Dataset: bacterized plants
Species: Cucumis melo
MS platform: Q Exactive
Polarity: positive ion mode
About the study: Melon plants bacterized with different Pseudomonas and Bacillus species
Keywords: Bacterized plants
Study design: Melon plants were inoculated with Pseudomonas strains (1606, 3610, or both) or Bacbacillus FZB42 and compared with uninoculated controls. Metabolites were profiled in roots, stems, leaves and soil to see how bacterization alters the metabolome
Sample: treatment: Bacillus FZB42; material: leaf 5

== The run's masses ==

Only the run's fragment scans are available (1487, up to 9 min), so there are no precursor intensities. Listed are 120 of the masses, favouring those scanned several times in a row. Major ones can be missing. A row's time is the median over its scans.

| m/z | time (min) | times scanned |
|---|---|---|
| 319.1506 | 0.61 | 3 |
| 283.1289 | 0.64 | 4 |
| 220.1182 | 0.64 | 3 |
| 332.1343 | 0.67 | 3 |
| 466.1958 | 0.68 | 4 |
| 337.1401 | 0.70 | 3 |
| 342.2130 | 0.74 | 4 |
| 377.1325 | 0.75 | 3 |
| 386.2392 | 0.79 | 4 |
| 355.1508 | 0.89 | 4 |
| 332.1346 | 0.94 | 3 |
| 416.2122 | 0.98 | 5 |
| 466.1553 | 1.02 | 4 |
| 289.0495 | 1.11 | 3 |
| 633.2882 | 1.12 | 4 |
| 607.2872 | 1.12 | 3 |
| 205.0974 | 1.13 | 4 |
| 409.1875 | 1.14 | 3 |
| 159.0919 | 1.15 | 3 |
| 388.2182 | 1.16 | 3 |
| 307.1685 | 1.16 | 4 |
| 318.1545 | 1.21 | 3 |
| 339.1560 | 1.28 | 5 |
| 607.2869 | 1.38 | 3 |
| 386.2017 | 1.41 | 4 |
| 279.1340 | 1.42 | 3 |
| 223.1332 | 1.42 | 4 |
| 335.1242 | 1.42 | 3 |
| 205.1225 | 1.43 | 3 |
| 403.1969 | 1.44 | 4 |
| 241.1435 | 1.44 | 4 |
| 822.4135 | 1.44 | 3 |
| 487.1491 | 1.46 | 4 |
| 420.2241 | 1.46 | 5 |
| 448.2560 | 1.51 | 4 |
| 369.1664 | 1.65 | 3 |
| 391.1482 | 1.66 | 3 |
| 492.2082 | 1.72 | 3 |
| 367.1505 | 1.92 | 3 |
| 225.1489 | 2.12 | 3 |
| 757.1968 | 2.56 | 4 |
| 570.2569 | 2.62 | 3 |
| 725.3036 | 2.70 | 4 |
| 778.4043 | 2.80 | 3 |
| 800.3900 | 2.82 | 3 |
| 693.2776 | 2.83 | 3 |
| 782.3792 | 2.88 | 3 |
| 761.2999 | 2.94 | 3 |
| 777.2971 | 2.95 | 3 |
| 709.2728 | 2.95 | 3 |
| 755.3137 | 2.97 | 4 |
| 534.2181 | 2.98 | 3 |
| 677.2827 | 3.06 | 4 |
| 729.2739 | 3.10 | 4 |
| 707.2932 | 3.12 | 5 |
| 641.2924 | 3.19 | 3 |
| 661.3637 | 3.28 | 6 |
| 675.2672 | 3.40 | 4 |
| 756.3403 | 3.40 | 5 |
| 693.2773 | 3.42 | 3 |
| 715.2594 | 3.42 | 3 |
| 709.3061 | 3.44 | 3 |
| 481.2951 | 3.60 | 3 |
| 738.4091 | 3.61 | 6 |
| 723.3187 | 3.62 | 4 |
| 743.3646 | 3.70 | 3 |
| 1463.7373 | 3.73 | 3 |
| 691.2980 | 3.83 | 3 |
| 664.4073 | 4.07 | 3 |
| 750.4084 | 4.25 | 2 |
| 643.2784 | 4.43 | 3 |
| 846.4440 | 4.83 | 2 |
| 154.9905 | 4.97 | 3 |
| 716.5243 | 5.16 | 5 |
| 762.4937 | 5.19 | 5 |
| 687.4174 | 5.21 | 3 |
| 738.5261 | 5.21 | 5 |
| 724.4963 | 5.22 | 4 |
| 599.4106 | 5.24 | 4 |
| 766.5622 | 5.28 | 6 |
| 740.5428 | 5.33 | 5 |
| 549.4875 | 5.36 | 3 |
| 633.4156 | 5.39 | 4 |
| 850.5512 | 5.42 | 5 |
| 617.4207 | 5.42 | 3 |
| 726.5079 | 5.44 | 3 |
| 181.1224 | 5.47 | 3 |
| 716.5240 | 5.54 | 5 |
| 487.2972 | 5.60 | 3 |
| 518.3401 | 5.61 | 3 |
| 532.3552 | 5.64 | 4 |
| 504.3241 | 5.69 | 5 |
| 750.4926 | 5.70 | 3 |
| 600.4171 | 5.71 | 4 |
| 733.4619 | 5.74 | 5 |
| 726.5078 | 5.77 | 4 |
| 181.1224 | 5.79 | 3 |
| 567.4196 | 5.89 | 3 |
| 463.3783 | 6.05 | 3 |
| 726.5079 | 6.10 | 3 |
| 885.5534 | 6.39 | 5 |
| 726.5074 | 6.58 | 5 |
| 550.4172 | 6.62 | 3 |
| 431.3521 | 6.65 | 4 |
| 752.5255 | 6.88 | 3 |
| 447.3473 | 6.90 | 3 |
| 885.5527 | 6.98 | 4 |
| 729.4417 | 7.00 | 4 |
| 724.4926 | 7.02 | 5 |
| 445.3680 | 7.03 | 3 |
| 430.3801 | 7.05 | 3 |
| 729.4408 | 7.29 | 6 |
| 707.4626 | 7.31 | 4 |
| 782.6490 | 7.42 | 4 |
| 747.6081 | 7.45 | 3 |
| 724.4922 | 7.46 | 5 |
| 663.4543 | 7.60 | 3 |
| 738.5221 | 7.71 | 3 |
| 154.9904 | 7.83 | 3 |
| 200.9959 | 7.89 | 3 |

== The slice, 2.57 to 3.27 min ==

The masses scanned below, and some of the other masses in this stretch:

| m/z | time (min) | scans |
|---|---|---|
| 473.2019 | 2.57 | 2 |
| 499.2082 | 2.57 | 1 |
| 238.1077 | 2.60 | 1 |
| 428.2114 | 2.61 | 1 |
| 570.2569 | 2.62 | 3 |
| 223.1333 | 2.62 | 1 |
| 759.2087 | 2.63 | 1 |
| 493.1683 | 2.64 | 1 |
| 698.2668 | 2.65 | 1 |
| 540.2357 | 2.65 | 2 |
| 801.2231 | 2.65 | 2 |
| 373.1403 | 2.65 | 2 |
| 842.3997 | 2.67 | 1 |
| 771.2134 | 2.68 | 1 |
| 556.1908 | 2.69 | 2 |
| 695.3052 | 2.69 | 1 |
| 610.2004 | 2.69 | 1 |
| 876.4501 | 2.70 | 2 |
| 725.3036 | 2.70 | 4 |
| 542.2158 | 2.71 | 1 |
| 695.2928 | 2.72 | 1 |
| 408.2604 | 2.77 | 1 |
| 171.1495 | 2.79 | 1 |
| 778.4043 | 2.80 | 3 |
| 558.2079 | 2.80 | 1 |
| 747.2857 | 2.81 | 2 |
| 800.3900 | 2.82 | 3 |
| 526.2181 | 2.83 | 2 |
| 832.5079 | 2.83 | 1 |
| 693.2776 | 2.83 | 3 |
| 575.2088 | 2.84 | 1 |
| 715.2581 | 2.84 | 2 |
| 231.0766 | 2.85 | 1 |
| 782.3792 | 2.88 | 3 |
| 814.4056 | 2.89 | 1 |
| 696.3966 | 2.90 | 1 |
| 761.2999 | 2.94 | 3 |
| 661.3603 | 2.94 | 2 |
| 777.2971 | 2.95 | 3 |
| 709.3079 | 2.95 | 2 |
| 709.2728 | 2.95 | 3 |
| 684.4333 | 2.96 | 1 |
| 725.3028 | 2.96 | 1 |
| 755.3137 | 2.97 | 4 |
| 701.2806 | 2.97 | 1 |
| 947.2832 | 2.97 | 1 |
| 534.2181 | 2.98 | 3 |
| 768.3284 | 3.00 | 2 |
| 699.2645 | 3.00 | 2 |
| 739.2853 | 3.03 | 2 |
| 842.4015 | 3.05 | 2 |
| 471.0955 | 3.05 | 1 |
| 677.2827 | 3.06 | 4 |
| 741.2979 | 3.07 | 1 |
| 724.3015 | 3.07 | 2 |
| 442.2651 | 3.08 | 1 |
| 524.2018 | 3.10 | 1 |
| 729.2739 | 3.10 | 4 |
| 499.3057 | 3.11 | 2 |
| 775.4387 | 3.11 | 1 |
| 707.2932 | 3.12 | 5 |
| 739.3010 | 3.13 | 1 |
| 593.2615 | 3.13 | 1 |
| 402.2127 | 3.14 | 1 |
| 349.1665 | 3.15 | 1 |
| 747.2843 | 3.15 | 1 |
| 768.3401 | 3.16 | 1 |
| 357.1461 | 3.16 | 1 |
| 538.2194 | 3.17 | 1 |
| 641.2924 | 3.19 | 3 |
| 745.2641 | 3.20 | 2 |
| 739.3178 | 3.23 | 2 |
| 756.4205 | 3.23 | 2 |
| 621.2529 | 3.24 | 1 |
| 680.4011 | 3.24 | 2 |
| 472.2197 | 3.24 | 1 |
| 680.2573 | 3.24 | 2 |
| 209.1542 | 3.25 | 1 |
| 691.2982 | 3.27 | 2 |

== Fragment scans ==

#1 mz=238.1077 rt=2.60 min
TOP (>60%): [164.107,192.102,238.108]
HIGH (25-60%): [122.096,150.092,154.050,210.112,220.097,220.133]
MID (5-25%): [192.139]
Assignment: Likely formula C12H15NO4 ([M+H]+, ion C12H16NO4+).
Annotated peaks:
- 238.108 C12H16NO4+ precursor
- 220.097 C12H14NO3+ (H2O lost)
- 210.112 C11H16NO3+ (CO lost)
- 192.102 C11H14NO2+ (CH2O2 lost)
- 164.107 C10H14NO+ (C2H2O3 lost)
- 154.050 C7H8NO3+ (C5H8O lost)
- 150.092 C9H12NO+ (C3H4O3 lost)
- 122.096 C8H12N+

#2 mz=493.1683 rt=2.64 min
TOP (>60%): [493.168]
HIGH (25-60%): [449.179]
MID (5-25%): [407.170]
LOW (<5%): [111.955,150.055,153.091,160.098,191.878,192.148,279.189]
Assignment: The ion is C22H30NaO11+.
Annotated peaks:
- 493.168 C22H30NaO11+ precursor
- 449.179 C21H30NaO9+ (CO2 lost)
- 407.170 C21H27O8+ (CH3NaO3 lost)

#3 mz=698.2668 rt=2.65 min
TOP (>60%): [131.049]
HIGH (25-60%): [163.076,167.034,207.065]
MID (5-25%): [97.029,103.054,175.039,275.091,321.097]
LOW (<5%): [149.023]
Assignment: Likely formula C32H40O16 ([M+NH4]+, ion C32H44NO16+).
Annotated peaks:
- 321.097 C16H17O7+
- 275.091 C15H15O5+
- 207.065 C11H11O4+
- 175.039 C10H7O3+
- 167.034 C8H7O4+
- 163.076 C10H11O2+
- 149.023 C8H5O3+
- 131.049 C9H7O+
- 103.054 C8H7+
- 97.029 C5H5O2+

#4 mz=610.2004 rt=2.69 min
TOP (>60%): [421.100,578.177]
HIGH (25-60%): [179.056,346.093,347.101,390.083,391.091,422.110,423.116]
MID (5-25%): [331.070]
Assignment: Ion formula probably C28H33N3NaO11+. Another ion of the same compound would help confirm this.
Annotated peaks:
- 578.177 C27H29N3NaO10+ (CH4O lost)
- 423.116 C20H20N2NaO7+
- 421.100 C20H18N2NaO7+
- 391.091 C19H16N2NaO6+
- 390.083 C18H16NO9+
- 347.101 C18H16N2NaO4+
- 346.093 C17H16NO7+
- 331.070 C17H12N2NaO4+
- 179.056 C6H11O6+

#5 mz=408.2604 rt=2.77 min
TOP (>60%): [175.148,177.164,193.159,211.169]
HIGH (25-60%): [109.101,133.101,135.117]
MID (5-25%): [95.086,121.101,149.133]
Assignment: Likely formula C19H34O8 ([M+NH4]+, ion C19H38NO8+).
Annotated peaks:
- 211.169 C13H23O2+
- 193.159 C13H21O+
- 177.164 C13H21+
- 175.148 C13H19+
- 149.133 C11H17+
- 135.117 C10H15+
- 133.101 C10H13+
- 121.101 C9H13+
- 109.101 C8H13+
- 95.086 C7H11+

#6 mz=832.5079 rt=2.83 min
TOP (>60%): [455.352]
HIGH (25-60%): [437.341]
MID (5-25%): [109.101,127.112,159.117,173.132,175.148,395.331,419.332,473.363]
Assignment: Likely formula C42H70O15 ([M+NH4]+, ion C42H74NO15+). Likely class: Steroids and steroid derivatives.
Annotated peaks:
- 473.363 C30H49O4+
- 455.352 C30H47O3+
- 437.341 C30H45O2+
- 419.332 C30H43O+
- 395.331 C28H43O+
- 175.148 C13H19+
- 173.132 C13H17+
- 159.117 C12H15+
- 127.112 C8H15O+
- 109.101 C8H13+

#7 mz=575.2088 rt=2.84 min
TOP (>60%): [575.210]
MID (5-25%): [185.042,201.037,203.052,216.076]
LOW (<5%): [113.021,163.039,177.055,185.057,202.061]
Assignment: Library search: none. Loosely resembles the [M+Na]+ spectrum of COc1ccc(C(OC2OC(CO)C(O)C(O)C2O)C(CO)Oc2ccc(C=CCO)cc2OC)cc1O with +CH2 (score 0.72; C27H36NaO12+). No formula scored well.

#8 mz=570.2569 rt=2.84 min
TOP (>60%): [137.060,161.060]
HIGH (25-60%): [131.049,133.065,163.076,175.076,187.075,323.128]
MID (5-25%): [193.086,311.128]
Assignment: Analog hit: a known compound | COc1ccc(C(OC2OC(CO)C(O)C(O)C2O)C(CO)Oc2ccc(C=CCO)cc2OC)cc1O | [M+NH4]+ | delta +14.0157 | +CH2. Likely C27H36O12, observed as [M+NH4]+. The formula is firmer than the structure.
Annotated peaks:
- 311.128 C19H19O4+
- 193.086 C11H13O3+
- 187.075 C12H11O2+
- 175.076 C11H11O2+
- 163.076 C10H11O2+
- 161.060 C10H9O2+
- 137.060 C8H9O2+
- 133.065 C9H9O+
- 131.049 C9H7O+

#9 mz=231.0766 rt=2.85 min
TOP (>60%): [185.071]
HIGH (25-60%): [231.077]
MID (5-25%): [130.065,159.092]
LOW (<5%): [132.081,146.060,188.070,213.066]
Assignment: The ion is C12H11N2O3+.
Annotated peaks:
- 231.077 C12H11N2O3+ precursor
- 188.070 C11H10NO2+ (HNCO lost)
- 185.071 C11H9N2O+ (CH2O2 lost)
- 159.092 C10H11N2+ (C2O3 lost)
- 130.065 C9H8N+

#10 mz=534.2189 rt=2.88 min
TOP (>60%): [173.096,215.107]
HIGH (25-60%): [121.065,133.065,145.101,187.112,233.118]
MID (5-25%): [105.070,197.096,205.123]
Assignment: Likely formula C23H32O13 ([M+NH4]+, ion C23H36NO13+).
Annotated peaks:
- 233.118 C14H17O3+
- 215.107 C14H15O2+
- 205.123 C13H17O2+
- 197.096 C14H13O+
- 187.112 C13H15O+
- 173.096 C12H13O+
- 145.101 C11H13+
- 133.065 C9H9O+
- 121.065 C8H9O+
- 105.070 C8H9+

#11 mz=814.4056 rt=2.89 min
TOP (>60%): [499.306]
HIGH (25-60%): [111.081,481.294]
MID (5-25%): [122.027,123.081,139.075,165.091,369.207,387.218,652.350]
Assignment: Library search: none. No formula scored well. Low-mass fragments fit 165.091 C10H13O2+, 123.081 C8H11O+, 111.081 C7H11O+.

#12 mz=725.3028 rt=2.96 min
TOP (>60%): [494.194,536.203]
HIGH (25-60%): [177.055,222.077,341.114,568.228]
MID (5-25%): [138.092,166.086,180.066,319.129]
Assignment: Ion formula probably C36H45N4O12+. Another ion of the same compound would help confirm this.
Annotated peaks:
- 568.228 C29H34N3O9+
- 536.203 C28H30N3O8+
- 341.114 C18H17N2O5+
- 319.129 C16H19N2O5+
- 222.077 C11H12NO4+
- 180.066 C9H10NO3+
- 177.055 C10H9O3+
- 166.086 C9H12NO2+
- 138.092 C8H12NO+

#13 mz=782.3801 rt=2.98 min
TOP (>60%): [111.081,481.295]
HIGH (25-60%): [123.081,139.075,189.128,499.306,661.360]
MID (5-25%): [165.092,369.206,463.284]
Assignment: Likely formula C39H59NO13S ([M+H]+, ion C39H60NO13S+). This scan alone may not settle the call.
Annotated peaks:
- 661.360 C36H53O11+
- 499.306 C30H43O6+
- 481.295 C30H41O5+
- 463.284 C30H39O4+
- 369.206 C23H29O4+
- 189.128 C13H17O+
- 165.092 C10H13O2+
- 139.075 C8H11O2+
- 123.081 C8H11O+
- 111.081 C7H11O+

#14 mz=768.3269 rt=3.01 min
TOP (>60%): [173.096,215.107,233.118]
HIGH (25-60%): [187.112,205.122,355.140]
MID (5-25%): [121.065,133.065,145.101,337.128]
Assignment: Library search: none. No formula scored well. Low-mass fragments fit 145.101 C11H13+, 121.065 C8H9O+.

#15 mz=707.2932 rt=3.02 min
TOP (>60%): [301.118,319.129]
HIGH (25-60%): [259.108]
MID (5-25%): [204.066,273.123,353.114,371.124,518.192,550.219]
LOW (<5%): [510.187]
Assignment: Ion formula probably C36H43N4O11+.
Annotated peaks:
- 550.219 C29H32N3O8+
- 518.192 C28H28N3O7+
- 510.187 C26H28N3O8+
- 371.124 C19H19N2O6+
- 353.114 C19H17N2O5+
- 319.129 C16H19N2O5+
- 301.118 C16H17N2O4+
- 273.123 C15H17N2O3+
- 259.108 C14H15N2O3+
- 204.066 C11H10NO3+

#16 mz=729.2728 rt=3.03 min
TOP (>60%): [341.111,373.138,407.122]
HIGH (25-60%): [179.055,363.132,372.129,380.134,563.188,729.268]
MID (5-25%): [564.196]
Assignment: Ion formula probably C36H42N4NaO11+. Another ion of the same compound would help confirm this.
Annotated peaks:
- 729.268 C36H42N4NaO11+ precursor
- 563.188 C29H32NaO10+
- 407.122 C20H20N2NaO6+
- 380.134 C18H22NO8+
- 373.138 C17H22N2NaO6+
- 372.129 C16H22NO9+
- 363.132 C19H20N2NaO4+
- 341.111 C16H18N2NaO5+
- 179.055 C6H11O6+

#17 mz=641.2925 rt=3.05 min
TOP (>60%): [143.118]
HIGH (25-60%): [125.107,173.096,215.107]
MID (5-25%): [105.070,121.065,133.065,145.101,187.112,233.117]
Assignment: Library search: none. Tentative formulas, best first: C30H45N2O13+ 0.51. If right, neutral C30H41NO13, [M+NH4]+. Assuming C30H45N2O13+: fragments: 233.117 C14H17O3+, 215.107 C14H15O2+, 187.112 C13H15O+, 173.096 C12H13O+, 145.101 C11H13+, 143.118 C7H15N2O+, 133.065 C9H9O+, 125.107 C7H13N2+, 121.065 C8H9O+, 105.070 C8H9+.

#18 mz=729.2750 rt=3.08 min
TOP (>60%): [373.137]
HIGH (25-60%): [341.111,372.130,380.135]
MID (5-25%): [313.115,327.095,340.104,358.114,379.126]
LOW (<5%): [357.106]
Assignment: Ion formula probably C36H42N4NaO11+. Another ion of the same compound would help confirm this.
Annotated peaks:
- 380.135 C18H22NO8+
- 379.126 C19H20N2NaO5+
- 373.137 C17H22N2NaO6+
- 372.130 C16H22NO9+
- 358.114 C15H20NO9+
- 357.106 C16H18N2NaO6+
- 341.111 C16H18N2NaO5+
- 340.104 C15H18NO8+
- 327.095 C15H16N2NaO5+

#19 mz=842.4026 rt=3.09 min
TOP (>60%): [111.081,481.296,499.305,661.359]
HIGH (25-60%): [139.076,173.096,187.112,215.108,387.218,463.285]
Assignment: Ion formula probably C41H64NO15S+.
Annotated peaks:
- 661.359 C36H53O11+
- 499.305 C30H43O6+
- 481.296 C30H41O5+
- 463.285 C30H39O4+
- 387.218 C23H31O5+
- 215.108 C14H15O2+
- 187.112 C13H15O+
- 173.096 C12H13O+
- 139.076 C8H11O2+
- 111.081 C7H11O+

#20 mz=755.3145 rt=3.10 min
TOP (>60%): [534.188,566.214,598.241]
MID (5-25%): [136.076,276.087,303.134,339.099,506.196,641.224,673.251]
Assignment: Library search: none. No formula scored well. Low-mass fragments fit 136.076 C8H10NO+.

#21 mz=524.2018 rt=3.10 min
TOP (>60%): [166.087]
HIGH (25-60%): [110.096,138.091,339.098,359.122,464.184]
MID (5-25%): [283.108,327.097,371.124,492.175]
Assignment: Likely formula C27H29N3O8 ([M+H]+, ion C27H30N3O8+).
Annotated peaks:
- 492.175 C26H26N3O7+ (CH4O lost)
- 371.124 C19H19N2O6+
- 339.098 C18H15N2O5+
- 327.097 C17H15N2O5+
- 283.108 C16H15N2O3+
- 166.087 C9H12NO2+
- 138.091 C8H12NO+
- 110.096 C7H12N+

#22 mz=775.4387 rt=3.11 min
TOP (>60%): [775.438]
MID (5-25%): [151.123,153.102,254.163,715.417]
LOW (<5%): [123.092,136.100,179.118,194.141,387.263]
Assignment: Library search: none. No formula scored well. Neutral losses: C2H4O2 to 715.417. Low-mass fragments fit 153.102 C8H13N2O+, 151.123 C9H15N2+, 123.092 C7H11N2+.

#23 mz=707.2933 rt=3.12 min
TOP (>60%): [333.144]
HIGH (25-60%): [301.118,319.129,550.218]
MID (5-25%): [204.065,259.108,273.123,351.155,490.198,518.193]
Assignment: Likely formula C36H42N4O11 ([M+H]+, ion C36H43N4O11+). This scan alone may not settle the call.
Annotated peaks:
- 550.218 C29H32N3O8+
- 518.193 C28H28N3O7+
- 490.198 C27H28N3O6+
- 351.155 C17H23N2O6+
- 333.144 C17H21N2O5+
- 319.129 C16H19N2O5+
- 301.118 C16H17N2O4+
- 273.123 C15H17N2O3+
- 259.108 C14H15N2O3+
- 204.065 C11H10NO3+

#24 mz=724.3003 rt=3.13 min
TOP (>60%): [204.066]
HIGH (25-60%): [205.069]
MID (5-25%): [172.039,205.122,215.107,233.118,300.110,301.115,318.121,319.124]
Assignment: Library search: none. Tentative formulas, best first: C42H43N3NaO7+ 0.09.

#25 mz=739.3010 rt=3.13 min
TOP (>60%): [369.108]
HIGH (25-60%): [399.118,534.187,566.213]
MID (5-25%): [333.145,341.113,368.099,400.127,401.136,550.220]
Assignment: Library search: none. Tentative formulas, best first: C37H47N4O10S+ 0.09.

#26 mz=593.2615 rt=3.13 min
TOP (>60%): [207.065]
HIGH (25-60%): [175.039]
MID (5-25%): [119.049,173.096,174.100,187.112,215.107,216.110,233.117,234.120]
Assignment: Ion formula probably C30H41O12+. This scan alone may not settle the call.
Annotated peaks:
- 233.117 C14H17O3+
- 215.107 C14H15O2+
- 207.065 C11H11O4+
- 187.112 C13H15O+
- 175.039 C10H7O3+
- 173.096 C12H13O+
- 119.049 C8H7O+

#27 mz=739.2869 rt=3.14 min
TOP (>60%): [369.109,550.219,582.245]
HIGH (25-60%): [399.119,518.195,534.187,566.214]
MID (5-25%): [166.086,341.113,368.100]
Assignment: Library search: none. Tentative formulas, best first: C41H43N2O11+ 0.25.

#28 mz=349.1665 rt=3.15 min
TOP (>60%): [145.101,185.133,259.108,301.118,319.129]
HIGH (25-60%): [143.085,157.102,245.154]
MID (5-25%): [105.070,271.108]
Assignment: Ion formula probably C19H25O6+.
Annotated peaks:
- 245.154 C16H21O2+
- 185.133 C14H17+
- 157.102 C12H13+
- 145.101 C11H13+
- 143.085 C11H11+
- 105.070 C8H9+

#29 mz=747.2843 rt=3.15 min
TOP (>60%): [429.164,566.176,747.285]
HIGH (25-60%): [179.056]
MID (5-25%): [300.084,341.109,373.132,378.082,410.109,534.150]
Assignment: Ion formula probably C37H47O16+. Another ion of the same compound would help confirm this.

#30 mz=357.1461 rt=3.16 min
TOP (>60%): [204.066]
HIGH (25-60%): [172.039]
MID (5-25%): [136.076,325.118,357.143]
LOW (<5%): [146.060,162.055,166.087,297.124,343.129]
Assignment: Likely formula C19H20N2O5 ([M+H]+, ion C19H21N2O5+).
Annotated peaks:
- 357.143 C19H21N2O5+ precursor
- 343.129 C18H19N2O5+ (CH2 lost)
- 325.118 C18H17N2O4+ (CH4O lost)
- 297.124 C17H17N2O3+ (C2H4O2 lost)
- 204.066 C11H10NO3+
- 172.039 C10H6NO2+
- 162.055 C9H8NO2+
- 146.060 C9H8NO+
- 136.076 C8H10NO+

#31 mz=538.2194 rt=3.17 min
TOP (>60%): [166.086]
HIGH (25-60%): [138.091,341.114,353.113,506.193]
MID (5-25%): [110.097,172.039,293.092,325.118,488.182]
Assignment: Likely formula C28H31N3O8 ([M+H]+, ion C28H32N3O8+).
Annotated peaks:
- 506.193 C27H28N3O7+ (CH4O lost)
- 488.182 C27H26N3O6+
- 353.113 C19H17N2O5+
- 341.114 C18H17N2O5+
- 325.118 C18H17N2O4+
- 293.092 C17H13N2O3+
- 172.039 C10H6NO2+
- 166.086 C9H12NO2+
- 138.091 C8H12NO+
- 110.097 C7H12N+

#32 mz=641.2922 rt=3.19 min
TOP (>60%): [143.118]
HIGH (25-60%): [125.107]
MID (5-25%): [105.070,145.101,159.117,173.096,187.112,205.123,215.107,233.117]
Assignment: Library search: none. Tentative formulas, best first: C30H45N2O13+ 0.47. Low-mass fragments fit 159.117 C12H15+, 145.101 C11H13+, 143.118 C7H15N2O+, 125.107 C7H13N2+, 105.070 C8H9+.

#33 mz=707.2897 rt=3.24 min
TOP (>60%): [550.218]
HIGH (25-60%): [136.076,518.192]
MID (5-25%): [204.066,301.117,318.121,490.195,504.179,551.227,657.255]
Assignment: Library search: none. No formula scored well. Low-mass fragments fit 136.076 C8H10NO+.

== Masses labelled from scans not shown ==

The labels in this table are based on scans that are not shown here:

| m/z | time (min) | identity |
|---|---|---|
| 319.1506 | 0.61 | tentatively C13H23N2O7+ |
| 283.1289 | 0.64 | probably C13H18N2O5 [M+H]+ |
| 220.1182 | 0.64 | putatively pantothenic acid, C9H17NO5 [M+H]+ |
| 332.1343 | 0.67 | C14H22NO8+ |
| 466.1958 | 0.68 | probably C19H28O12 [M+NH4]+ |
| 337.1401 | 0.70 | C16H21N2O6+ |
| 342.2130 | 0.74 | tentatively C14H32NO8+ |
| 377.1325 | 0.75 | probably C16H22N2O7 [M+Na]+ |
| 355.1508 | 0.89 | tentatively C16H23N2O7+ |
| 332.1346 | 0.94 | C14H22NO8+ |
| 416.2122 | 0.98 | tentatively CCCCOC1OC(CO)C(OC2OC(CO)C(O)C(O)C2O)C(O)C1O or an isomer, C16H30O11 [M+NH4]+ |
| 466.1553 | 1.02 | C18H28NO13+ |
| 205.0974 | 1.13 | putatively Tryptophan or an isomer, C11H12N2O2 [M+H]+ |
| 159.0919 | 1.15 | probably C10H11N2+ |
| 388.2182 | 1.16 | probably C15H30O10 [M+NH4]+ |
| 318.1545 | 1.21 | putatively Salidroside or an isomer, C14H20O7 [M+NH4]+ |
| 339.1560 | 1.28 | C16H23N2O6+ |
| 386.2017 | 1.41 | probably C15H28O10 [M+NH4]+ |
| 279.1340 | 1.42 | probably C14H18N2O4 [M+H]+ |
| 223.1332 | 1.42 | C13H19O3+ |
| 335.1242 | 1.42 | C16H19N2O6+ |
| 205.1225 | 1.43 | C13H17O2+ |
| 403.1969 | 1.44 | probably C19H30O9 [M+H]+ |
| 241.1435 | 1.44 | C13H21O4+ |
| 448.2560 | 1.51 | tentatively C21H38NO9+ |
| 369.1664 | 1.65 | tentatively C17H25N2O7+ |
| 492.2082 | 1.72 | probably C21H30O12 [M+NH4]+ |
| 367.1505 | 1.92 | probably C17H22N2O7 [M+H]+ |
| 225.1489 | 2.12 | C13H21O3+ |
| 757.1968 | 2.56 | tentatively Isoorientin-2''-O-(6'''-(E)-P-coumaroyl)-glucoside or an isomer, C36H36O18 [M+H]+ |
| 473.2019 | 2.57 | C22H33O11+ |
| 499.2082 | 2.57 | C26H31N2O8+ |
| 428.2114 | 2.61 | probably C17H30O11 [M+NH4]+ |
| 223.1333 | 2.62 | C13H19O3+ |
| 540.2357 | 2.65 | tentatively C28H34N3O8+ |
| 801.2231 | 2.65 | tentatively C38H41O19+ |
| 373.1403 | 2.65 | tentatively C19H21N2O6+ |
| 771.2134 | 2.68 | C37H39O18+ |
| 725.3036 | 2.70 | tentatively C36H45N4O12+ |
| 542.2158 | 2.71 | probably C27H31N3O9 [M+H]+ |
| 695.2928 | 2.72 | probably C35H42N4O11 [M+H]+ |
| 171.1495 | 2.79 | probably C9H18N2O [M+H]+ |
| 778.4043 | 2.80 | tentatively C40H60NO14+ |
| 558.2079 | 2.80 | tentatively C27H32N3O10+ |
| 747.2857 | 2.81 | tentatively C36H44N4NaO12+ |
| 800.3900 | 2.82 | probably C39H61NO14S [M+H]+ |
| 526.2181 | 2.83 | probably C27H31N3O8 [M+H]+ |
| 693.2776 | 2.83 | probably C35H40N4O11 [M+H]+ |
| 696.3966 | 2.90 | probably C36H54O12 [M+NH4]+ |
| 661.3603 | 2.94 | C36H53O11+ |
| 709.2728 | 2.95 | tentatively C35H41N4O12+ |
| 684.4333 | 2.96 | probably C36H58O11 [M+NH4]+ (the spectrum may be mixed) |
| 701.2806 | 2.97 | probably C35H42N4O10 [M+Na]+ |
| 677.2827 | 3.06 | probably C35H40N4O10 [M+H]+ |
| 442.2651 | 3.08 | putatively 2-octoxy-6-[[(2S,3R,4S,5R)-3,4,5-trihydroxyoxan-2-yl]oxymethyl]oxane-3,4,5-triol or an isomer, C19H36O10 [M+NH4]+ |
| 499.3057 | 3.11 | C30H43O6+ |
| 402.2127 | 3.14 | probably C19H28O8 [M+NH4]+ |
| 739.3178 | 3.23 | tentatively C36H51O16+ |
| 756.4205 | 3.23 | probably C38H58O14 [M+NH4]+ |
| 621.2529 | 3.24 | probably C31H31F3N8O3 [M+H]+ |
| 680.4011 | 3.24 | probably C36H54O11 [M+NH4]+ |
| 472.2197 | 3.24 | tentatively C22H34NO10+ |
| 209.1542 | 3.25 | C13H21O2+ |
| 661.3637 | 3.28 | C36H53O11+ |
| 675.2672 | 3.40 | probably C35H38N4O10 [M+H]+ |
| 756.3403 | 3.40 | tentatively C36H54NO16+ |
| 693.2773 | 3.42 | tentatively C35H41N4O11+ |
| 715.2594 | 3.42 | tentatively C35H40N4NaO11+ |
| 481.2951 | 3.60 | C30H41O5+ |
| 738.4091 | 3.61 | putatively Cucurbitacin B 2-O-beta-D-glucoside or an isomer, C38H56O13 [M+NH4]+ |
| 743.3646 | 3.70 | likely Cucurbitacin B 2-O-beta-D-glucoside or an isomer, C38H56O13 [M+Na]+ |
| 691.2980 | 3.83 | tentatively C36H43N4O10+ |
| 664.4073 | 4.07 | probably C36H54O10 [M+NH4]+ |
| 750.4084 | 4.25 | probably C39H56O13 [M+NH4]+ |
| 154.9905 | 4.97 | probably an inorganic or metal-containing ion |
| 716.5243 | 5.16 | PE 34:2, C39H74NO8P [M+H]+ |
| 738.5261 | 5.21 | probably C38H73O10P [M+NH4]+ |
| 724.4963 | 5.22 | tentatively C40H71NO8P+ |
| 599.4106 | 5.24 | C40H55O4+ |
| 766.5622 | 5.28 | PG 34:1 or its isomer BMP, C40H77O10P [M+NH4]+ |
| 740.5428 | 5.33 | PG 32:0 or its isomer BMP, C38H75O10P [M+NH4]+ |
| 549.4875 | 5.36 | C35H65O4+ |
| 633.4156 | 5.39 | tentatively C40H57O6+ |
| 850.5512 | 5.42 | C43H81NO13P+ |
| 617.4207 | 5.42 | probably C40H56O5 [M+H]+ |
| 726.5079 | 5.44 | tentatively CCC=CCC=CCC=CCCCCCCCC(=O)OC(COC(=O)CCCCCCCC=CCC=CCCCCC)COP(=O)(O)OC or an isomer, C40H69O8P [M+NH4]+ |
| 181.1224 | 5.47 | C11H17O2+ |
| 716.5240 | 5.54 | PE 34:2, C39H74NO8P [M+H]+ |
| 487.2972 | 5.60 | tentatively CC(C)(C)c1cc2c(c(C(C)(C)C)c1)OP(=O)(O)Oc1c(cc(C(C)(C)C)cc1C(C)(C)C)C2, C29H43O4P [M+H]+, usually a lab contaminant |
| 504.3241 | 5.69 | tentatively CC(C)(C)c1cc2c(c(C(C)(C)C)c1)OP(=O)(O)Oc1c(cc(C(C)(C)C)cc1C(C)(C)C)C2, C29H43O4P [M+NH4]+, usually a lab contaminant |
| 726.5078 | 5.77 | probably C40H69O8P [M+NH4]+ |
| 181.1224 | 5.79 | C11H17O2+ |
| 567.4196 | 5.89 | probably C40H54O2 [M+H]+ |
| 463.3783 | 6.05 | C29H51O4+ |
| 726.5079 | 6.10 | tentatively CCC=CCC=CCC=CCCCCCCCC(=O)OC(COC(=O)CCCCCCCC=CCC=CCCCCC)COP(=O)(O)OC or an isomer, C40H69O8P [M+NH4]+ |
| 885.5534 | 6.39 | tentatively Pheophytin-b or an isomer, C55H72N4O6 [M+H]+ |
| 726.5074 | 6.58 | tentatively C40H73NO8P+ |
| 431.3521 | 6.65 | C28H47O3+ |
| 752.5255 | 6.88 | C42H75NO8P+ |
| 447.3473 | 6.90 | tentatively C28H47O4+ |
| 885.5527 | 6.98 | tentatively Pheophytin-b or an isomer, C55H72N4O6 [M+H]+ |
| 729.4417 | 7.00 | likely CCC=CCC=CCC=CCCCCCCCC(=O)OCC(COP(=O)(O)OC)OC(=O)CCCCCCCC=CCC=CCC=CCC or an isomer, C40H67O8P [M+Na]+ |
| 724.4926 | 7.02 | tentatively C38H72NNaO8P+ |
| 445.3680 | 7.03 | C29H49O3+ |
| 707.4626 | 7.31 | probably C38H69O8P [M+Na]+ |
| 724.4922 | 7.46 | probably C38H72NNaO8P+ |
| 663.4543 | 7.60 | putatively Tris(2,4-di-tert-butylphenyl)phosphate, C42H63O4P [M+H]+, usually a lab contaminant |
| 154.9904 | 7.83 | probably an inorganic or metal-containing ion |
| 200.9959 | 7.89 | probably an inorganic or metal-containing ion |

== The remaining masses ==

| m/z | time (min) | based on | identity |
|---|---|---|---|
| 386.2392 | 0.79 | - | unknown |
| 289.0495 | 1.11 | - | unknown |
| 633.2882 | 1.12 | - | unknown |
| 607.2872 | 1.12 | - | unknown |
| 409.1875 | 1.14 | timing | probably [2M+H]+ of the molecule that gives 205.0974 (putatively Tryptophan or an isomer) |
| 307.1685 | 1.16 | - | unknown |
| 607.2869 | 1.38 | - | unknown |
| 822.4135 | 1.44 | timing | probably [2M+NH4]+ of the molecule that gives 403.1969 (C19H30O9) |
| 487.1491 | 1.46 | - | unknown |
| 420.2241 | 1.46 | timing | probably [M+NH4]+ of the molecule that gives 403.1969 (C19H30O9) |
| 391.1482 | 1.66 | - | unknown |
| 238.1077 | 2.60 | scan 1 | probably C12H15NO4 [M+H]+ |
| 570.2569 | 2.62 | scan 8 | probably C27H36O12 [M+NH4]+ |
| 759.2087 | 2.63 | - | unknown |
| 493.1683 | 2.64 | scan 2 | C22H30NaO11+ |
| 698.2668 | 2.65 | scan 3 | probably C32H40O16 [M+NH4]+ |
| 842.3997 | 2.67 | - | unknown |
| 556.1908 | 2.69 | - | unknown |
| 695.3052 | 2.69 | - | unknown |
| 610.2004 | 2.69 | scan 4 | tentatively C28H33N3NaO11+ |
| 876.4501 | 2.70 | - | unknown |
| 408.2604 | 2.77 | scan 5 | probably C19H34O8 [M+NH4]+ |
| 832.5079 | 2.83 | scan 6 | probably C42H70O15 [M+NH4]+ |
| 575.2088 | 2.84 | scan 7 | unknown |
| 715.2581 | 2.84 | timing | probably [M+Na]+ of the molecule that gives 693.2776 (C35H40N4O11) |
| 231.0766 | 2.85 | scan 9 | C12H11N2O3+ |
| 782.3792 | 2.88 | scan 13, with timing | probably [M+H-H2O]+ of the molecule that gives 800.3900 (C39H61NO14S) |
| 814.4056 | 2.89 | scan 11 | unknown |
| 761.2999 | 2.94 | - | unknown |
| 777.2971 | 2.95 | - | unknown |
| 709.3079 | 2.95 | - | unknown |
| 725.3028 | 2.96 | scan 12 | tentatively C36H45N4O12+ |
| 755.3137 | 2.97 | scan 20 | unknown |
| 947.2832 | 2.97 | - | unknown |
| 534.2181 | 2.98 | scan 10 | probably C23H32O13 [M+NH4]+ |
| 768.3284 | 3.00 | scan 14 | unknown |
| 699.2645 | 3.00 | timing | probably [M+Na]+ of the molecule that gives 677.2827 (C35H40N4O10) |
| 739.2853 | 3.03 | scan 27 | unknown |
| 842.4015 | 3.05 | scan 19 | tentatively C41H64NO15S+ |
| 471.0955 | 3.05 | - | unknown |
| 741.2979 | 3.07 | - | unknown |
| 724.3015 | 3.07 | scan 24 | unknown |
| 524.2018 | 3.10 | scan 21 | probably C27H29N3O8 [M+H]+ |
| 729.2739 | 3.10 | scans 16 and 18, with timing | probably [M+Na]+ of the molecule that gives 707.2932 (C36H42N4O11) |
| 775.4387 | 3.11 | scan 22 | unknown |
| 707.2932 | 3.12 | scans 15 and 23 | probably C36H42N4O11 [M+H]+ |
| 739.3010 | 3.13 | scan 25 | unknown |
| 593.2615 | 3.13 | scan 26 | tentatively C30H41O12+ |
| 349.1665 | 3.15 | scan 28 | tentatively C19H25O6+ |
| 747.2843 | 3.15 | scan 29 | tentatively C37H47O16+ |
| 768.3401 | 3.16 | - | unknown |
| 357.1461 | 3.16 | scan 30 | probably C19H20N2O5 [M+H]+ |
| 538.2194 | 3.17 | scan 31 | probably C28H31N3O8 [M+H]+ |
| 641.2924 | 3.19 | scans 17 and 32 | unknown |
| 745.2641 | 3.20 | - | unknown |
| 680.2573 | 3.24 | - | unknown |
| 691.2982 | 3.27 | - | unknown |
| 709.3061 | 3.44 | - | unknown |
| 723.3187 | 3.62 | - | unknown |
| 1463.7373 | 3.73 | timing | probably [2M+Na]+ of the molecule that gives 743.3646 (likely Cucurbitacin B 2-O-beta-D-glucoside or an isomer) |
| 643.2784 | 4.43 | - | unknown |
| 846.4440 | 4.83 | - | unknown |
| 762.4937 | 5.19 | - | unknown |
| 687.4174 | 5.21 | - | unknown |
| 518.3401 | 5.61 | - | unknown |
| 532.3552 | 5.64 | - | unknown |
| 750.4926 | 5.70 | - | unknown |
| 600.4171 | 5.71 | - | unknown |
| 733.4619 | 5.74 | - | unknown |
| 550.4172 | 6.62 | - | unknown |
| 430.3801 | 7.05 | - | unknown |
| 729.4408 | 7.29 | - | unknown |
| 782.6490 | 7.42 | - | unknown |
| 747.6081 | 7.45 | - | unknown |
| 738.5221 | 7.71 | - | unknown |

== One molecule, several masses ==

- At 1.13 min, 2 masses probably come from one molecule, putatively Tryptophan or an isomer (C11H12N2O2): 205.0974 [M+H]+ and 409.1875 [2M+H]+.
- At 1.44 min, 3 masses probably come from one molecule, C19H30O9: 403.1969 [M+H]+, 420.2241 [M+NH4]+ and 822.4135 [2M+NH4]+.
- At 2.82 min, 2 masses probably come from one molecule, C39H61NO14S: 800.3900 [M+H]+ and 782.3792 [M+H-H2O]+.
- At 2.83 min, 2 masses probably come from one molecule, C35H40N4O11: 693.2776 [M+H]+ and 715.2581 [M+Na]+.
- At 3.06 min, 2 masses probably come from one molecule, C35H40N4O10: 677.2827 [M+H]+ and 699.2645 [M+Na]+.
- At 3.12 min, 2 masses probably come from one molecule, C36H42N4O11: 707.2932 [M+H]+ and 729.2739 [M+Na]+.
- At 3.70 min, 2 masses probably come from one molecule, likely Cucurbitacin B 2-O-beta-D-glucoside or an isomer (C38H56O13): 743.3646 [M+Na]+ and 1463.7373 [2M+Na]+.